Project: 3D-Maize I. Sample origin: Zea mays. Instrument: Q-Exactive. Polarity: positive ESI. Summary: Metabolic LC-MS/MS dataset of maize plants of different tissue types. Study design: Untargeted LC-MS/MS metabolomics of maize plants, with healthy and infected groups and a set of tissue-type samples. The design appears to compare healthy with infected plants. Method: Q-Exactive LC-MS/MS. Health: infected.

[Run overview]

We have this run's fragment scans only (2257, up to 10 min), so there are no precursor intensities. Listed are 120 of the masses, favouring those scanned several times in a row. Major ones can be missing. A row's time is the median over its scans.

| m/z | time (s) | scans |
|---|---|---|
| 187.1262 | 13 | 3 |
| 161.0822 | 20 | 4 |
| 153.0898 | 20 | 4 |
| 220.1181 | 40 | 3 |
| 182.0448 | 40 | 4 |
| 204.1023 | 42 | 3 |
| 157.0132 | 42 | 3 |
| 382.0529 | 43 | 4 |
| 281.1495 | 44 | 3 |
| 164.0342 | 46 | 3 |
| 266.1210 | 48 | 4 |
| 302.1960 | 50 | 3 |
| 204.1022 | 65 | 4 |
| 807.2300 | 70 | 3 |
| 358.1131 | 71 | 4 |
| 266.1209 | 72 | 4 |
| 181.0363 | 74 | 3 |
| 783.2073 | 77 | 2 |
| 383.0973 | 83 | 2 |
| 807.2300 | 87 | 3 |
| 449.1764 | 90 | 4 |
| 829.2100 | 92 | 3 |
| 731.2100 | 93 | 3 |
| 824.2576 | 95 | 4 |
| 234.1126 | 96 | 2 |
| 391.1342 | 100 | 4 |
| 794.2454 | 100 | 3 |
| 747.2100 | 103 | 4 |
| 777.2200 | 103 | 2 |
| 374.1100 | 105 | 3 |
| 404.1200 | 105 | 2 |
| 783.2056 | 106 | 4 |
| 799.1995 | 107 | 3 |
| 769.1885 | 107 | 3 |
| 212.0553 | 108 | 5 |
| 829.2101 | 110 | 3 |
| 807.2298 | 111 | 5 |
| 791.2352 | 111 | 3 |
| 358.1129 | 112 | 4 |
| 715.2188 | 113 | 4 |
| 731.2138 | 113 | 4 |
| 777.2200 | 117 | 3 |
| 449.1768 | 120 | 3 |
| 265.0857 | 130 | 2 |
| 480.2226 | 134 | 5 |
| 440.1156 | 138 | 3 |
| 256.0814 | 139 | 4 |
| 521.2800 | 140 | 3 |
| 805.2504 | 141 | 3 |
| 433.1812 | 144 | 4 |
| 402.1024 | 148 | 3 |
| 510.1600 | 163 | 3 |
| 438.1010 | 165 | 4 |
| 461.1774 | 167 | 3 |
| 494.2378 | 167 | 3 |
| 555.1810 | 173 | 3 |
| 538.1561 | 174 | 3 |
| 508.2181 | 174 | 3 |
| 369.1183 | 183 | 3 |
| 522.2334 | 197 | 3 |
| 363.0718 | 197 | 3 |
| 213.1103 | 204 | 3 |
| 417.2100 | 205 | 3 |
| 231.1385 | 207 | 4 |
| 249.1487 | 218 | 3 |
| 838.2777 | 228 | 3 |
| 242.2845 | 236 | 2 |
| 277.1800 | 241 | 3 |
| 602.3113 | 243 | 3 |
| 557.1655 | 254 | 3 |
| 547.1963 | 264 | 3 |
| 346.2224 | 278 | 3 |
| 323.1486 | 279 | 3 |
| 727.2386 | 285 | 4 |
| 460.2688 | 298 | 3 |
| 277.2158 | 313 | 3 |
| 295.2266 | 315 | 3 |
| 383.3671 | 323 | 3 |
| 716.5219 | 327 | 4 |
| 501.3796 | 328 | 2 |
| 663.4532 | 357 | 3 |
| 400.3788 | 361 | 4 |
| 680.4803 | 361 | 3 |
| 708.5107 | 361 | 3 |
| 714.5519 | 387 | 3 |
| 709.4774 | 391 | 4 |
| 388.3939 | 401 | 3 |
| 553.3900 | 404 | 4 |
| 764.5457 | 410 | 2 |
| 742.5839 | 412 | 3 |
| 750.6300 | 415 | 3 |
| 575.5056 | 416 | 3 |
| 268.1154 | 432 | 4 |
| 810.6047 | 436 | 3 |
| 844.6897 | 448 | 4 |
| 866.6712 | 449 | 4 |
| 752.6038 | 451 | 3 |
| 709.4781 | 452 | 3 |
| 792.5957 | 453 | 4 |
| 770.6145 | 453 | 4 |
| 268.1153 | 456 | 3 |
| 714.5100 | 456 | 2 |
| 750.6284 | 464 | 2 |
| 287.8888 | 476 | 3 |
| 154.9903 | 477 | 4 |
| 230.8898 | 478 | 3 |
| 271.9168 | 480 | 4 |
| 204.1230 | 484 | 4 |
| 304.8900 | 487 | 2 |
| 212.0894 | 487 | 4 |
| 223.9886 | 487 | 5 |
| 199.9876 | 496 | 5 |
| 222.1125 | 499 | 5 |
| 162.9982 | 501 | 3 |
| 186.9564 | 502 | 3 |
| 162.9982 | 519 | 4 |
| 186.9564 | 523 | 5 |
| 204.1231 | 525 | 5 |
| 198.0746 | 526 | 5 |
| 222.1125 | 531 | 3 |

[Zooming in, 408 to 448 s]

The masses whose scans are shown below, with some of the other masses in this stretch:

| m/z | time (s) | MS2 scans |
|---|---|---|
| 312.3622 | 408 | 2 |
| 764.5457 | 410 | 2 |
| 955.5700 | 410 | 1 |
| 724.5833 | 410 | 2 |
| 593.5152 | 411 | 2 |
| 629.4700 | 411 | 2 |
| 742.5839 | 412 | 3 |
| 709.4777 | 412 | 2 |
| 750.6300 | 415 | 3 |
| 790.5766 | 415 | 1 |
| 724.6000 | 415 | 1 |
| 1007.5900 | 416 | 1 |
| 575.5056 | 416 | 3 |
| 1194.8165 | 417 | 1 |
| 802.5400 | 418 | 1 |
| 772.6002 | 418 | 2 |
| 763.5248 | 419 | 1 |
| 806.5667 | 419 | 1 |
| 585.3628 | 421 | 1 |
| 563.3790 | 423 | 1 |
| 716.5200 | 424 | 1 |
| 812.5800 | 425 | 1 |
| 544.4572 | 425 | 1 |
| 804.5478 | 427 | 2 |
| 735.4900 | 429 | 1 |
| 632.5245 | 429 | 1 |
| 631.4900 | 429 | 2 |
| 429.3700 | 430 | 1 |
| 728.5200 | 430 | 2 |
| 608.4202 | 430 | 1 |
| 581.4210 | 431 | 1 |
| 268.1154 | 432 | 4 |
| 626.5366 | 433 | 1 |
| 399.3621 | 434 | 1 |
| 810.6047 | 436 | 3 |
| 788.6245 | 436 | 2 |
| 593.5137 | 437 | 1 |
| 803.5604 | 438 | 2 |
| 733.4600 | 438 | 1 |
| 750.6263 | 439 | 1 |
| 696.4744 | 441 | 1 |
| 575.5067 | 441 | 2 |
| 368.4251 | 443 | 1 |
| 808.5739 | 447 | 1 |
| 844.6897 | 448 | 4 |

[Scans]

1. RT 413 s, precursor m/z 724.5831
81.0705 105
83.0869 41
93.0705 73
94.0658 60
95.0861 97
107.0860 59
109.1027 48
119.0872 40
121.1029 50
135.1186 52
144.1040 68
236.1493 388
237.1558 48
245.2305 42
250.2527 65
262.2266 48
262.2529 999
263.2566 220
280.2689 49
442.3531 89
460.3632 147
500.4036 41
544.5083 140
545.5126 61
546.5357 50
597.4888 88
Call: Small ions: 107.0860 C8H11+, 95.0861 C7H11+, 94.0658 C6H8N+, 93.0705 C7H9+, 81.0705 C6H9+. No confident formula. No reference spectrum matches.

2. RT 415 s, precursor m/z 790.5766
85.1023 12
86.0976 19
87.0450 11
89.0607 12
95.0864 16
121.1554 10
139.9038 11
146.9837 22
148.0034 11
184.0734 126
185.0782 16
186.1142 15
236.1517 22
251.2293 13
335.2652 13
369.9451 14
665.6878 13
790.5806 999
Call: Ion C46H81NO7P+, likely [M+H]+ of C46H80NO7P; structure open. Confidence 0.74. Likely class: Glycerophospholipids. This scan alone may not settle the call.
Annotated peaks: 790.5806 = C46H81NO7P+ precursor; 184.0734 = C5H15NO4P+; 146.9837 = C4H4O4P+; 95.0864 = C7H11+; 87.0450 = C4H7O2+

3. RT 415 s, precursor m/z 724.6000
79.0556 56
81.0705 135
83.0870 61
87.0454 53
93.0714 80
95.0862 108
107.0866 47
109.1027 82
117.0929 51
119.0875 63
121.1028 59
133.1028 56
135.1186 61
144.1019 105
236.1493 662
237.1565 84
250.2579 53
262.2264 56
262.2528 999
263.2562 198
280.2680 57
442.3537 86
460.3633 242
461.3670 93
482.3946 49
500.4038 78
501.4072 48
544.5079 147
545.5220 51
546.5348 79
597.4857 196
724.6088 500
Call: Small ions: 144.1019 C7H14NO2+, 95.0862 C7H11+, 81.0705 C6H9+. No confident formula. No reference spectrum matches.

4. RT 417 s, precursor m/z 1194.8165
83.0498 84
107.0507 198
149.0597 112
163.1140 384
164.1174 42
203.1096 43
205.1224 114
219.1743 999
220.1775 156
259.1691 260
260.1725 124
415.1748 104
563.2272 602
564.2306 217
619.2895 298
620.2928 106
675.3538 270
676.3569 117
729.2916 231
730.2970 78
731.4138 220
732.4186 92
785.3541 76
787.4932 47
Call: [M+NH4]+ of C73H108O12, probably Antioxidant 1010, CC(C)(C)c1cc(CCC(=O)OCC(COC(=O)CCc2cc(C(C)(C)C)c(O)c(C(C)(C)C)c2)(COC(=O)CCc2cc(C(C)(C)C)c(O)c(C(C)(C)C)c2)COC(=O)CCc2cc(C(C)(C)C)c(O)c(C(C)(C)C)c2)cc(C(C)(C)C)c1O. Another ion of the same compound would help confirm this. Confidence 0.88.
Annotated peaks: 787.4932 = C52H67O6+; 785.3541 = C45H53O12+; 731.4138 = C44H59O9+; 729.2916 = C41H45O12+; 675.3538 = C40H51O9+; 415.1748 = C23H27O7+; 259.1691 = C17H23O2+; 219.1743 = C15H23O+; 205.1224 = C13H17O2+; 149.0597 = C9H9O2+; 83.0498 = C5H7O+

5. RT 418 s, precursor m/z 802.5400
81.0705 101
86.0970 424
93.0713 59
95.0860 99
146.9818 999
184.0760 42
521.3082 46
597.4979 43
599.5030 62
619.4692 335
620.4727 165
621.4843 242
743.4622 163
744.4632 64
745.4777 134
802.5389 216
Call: Small ions: 95.0860 C7H11+, 86.0970 C5H12N+, 81.0705 C6H9+. No confident formula. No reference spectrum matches.

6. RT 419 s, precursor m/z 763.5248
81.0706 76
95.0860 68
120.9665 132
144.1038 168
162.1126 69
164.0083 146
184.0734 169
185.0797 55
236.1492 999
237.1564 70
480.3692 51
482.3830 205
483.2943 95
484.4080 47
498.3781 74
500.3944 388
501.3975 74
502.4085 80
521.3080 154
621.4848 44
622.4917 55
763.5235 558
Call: Small ions: 162.1126 C7H16NO3+, 95.0860 C7H11+, 81.0706 C6H9+. No confident formula. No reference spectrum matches.

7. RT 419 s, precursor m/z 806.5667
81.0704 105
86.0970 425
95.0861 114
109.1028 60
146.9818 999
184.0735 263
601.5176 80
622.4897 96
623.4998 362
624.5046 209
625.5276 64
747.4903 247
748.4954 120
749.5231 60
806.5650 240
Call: Ion C44H82NNaO8P+, likely [M+Na]+ of C44H82NO8P; structure open. Confidence 0.82. Likely class: Glycerophospholipids.
Annotated peaks: 806.5650 = C44H82NNaO8P+ precursor; 601.5176 = C37H70NaO4+; 146.9818 = C2H5NaO4P+; 95.0861 = C7H11+; 86.0970 = C5H12N+; 81.0704 = C6H9+

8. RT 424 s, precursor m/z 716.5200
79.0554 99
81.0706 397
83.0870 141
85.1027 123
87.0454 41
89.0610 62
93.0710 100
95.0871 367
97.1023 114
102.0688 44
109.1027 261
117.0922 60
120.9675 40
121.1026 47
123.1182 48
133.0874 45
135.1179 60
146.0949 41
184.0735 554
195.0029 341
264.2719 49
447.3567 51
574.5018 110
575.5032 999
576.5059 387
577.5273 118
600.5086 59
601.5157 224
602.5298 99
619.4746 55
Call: Ion formula C39H75NO8P+; adduct and structure open. Confidence 0.96. Likely class: Glycerophospholipids. This scan alone may not settle the call.
Annotated peaks: 602.5298 = C35H73NO4P+ (C4H2O4 lost); 575.5032 = C37H67O4+ (C2H8NO4P lost); 184.0735 = C5H15NO4P+; 135.1179 = C10H15+; 117.0922 = C6H13O2+; 97.1023 = C7H13+; 93.0710 = C7H9+; 81.0706 = C6H9+

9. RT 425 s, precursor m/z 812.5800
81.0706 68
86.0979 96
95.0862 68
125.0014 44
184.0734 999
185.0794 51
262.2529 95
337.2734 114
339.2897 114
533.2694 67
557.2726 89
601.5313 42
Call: Small ions: 95.0862 C7H11+, 81.0706 C6H9+. No confident formula. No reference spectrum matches.

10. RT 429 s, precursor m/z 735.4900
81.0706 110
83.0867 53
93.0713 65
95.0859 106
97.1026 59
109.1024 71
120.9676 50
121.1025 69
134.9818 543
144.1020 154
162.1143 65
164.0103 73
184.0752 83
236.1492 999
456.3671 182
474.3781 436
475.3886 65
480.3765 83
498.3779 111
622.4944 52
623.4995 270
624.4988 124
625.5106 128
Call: Tentative composition C40H73NaO8P+. Another ion of the same compound would help confirm this.

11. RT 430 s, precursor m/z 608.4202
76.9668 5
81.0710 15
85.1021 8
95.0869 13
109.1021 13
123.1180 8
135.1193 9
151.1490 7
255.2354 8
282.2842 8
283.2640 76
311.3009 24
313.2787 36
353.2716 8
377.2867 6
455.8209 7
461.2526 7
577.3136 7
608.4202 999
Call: Tentative composition C36H60NNaO3P+. Another ion of the same compound would help confirm this.

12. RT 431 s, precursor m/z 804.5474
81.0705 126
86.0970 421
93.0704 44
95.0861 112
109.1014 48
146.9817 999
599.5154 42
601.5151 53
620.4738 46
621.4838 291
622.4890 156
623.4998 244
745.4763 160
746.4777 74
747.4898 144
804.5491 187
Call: Tentatively the lipid PC 36:4 (C44H80NO8P, [M+Na]+). Confidence 0.58.
Annotated peaks: 804.5491 = C44H80NNaO8P+ precursor; 745.4763 = C41H71NaO8P+ (C3H9N lost); 146.9817 = C2H5NaO4P+; 109.1014 = C8H13+; 95.0861 = C7H11+; 93.0704 = C7H9+; 86.0970 = C5H12N+; 81.0705 = C6H9+

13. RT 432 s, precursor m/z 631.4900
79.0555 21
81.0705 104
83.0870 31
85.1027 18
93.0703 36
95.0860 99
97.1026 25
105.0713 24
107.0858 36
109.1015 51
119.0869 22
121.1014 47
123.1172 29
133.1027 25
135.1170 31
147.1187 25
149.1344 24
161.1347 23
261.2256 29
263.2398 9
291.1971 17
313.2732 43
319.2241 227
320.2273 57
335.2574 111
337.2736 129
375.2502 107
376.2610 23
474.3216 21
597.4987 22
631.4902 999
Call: Tentative composition C37H68NaO6+.
Annotated peaks: 631.4902 = C37H68NaO6+ precursor; 375.2502 = C21H36NaO4+; 337.2736 = C21H37O3+; 319.2241 = C18H32NaO3+; 313.2732 = C19H37O3+; 291.1971 = C18H27O3+; 135.1170 = C10H15+; 123.1172 = C9H15+; 121.1014 = C9H13+; 109.1015 = C8H13+; 107.0858 = C8H11+; 95.0860 = C7H11+; 93.0703 = C7H9+; 81.0705 = C6H9+

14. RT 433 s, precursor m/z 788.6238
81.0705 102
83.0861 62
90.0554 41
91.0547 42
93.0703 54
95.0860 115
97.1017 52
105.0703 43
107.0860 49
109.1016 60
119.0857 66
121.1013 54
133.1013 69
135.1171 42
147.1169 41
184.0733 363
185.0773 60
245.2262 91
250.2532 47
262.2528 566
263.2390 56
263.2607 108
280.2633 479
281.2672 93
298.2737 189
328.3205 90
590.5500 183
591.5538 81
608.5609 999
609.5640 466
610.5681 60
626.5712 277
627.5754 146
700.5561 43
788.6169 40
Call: Mass differences fit C6H10O5 to 626.5712, C6H12O6 to 608.5609. Small ions: 133.1013 C10H13+, 121.1013 C9H13+, 119.0857 C9H11+, 109.1016 C8H13+, 97.1017 C7H13+, 95.0860 C7H11+, 93.0703 C7H9+, 83.0861 C6H11+, 81.0705 C6H9+. No confident formula. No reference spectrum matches.

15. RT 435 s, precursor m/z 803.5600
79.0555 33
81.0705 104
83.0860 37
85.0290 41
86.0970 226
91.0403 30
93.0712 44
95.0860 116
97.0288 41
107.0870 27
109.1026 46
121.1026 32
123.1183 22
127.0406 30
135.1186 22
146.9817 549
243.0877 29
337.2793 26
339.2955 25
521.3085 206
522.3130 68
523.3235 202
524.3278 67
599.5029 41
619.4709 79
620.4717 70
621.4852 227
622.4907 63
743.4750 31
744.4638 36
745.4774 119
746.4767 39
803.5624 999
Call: Small ions: 97.0288 C5H5O2+, 95.0860 C7H11+, 86.0970 C5H12N+, 85.0290 C4H5O2+, 83.0860 C6H11+, 81.0705 C6H9+. No confident formula. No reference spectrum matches.

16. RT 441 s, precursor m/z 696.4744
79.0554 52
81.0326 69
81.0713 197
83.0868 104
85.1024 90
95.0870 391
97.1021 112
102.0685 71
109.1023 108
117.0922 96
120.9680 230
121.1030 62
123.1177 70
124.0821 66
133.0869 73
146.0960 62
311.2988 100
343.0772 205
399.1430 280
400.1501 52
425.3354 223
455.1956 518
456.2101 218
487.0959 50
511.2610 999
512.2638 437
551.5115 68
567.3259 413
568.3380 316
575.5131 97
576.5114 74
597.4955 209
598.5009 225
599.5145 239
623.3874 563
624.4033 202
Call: Tentative composition C42H67NO5P+. Another ion of the same compound would help confirm this.

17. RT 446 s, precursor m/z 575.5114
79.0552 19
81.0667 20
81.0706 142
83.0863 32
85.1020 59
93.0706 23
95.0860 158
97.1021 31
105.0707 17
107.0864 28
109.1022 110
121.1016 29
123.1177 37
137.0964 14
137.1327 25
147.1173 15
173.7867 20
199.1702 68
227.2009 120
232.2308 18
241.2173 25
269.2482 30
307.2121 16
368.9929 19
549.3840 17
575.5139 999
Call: Small ions: 147.1173 C11H15+, 137.1327 C10H17+, 137.0964 C9H13O+, 123.1177 C9H15+, 121.1016 C9H13+, 107.0864 C8H11+, 105.0707 C8H9+, 95.0860 C7H11+, 93.0706 C7H9+, 85.1020 C6H13+, 83.0863 C6H11+, 81.0706 C6H9+. No confident formula. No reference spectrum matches.

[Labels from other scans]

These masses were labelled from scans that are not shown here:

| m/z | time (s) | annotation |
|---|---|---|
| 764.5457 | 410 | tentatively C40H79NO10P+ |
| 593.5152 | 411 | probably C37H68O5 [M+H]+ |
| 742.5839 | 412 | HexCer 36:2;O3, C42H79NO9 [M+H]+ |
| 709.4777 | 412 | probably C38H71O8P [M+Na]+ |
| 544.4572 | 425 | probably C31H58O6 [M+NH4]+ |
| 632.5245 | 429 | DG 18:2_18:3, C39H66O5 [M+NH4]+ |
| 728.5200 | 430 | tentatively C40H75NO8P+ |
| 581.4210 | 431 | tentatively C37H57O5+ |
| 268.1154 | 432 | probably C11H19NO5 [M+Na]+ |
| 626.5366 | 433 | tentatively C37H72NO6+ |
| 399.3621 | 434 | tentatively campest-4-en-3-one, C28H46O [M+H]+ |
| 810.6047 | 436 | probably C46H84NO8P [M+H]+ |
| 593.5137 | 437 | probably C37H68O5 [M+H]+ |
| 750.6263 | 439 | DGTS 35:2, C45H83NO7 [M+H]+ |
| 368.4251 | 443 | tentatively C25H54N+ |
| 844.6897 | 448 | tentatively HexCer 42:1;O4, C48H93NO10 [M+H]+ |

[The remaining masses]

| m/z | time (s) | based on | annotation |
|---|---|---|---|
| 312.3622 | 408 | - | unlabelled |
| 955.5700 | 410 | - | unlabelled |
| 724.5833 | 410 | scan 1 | unlabelled |
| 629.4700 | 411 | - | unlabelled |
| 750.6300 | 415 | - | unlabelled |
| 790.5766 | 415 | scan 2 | probably C46H80NO7P [M+H]+ |
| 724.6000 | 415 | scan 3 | unlabelled |
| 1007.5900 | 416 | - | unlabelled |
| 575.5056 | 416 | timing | probably [M+H-H2O]+ of the molecule that gives 593.5152 (C37H68O5) |
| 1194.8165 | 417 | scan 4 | likely Antioxidant 1010, C73H108O12 [M+NH4]+, usually a lab contaminant |
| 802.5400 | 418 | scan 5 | unlabelled |
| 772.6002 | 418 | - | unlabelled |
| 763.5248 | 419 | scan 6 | unlabelled |
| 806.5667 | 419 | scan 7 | probably C44H82NO8P [M+Na]+ |
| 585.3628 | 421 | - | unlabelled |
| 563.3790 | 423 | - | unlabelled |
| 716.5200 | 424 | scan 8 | probably C39H75NO8P+ |
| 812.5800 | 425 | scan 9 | unlabelled |
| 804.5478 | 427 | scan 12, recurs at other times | tentatively PC 36:4, C44H80NO8P [M+Na]+ (perhaps background, or a peak's tail) |
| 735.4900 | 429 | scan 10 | tentatively C40H73NaO8P+ |
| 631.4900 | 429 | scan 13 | tentatively C37H68NaO6+ |
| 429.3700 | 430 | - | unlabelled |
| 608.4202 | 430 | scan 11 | tentatively C36H60NNaO3P+ |
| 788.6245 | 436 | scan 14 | unlabelled |
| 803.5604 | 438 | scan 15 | unlabelled |
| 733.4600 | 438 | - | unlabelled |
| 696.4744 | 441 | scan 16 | tentatively C42H67NO5P+ |
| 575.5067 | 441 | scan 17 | unlabelled |
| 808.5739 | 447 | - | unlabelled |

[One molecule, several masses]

- At 411 s, 2 masses probably come from one molecule, C37H68O5: 593.5152 [M+H]+ and 575.5056 [M+H-H2O]+.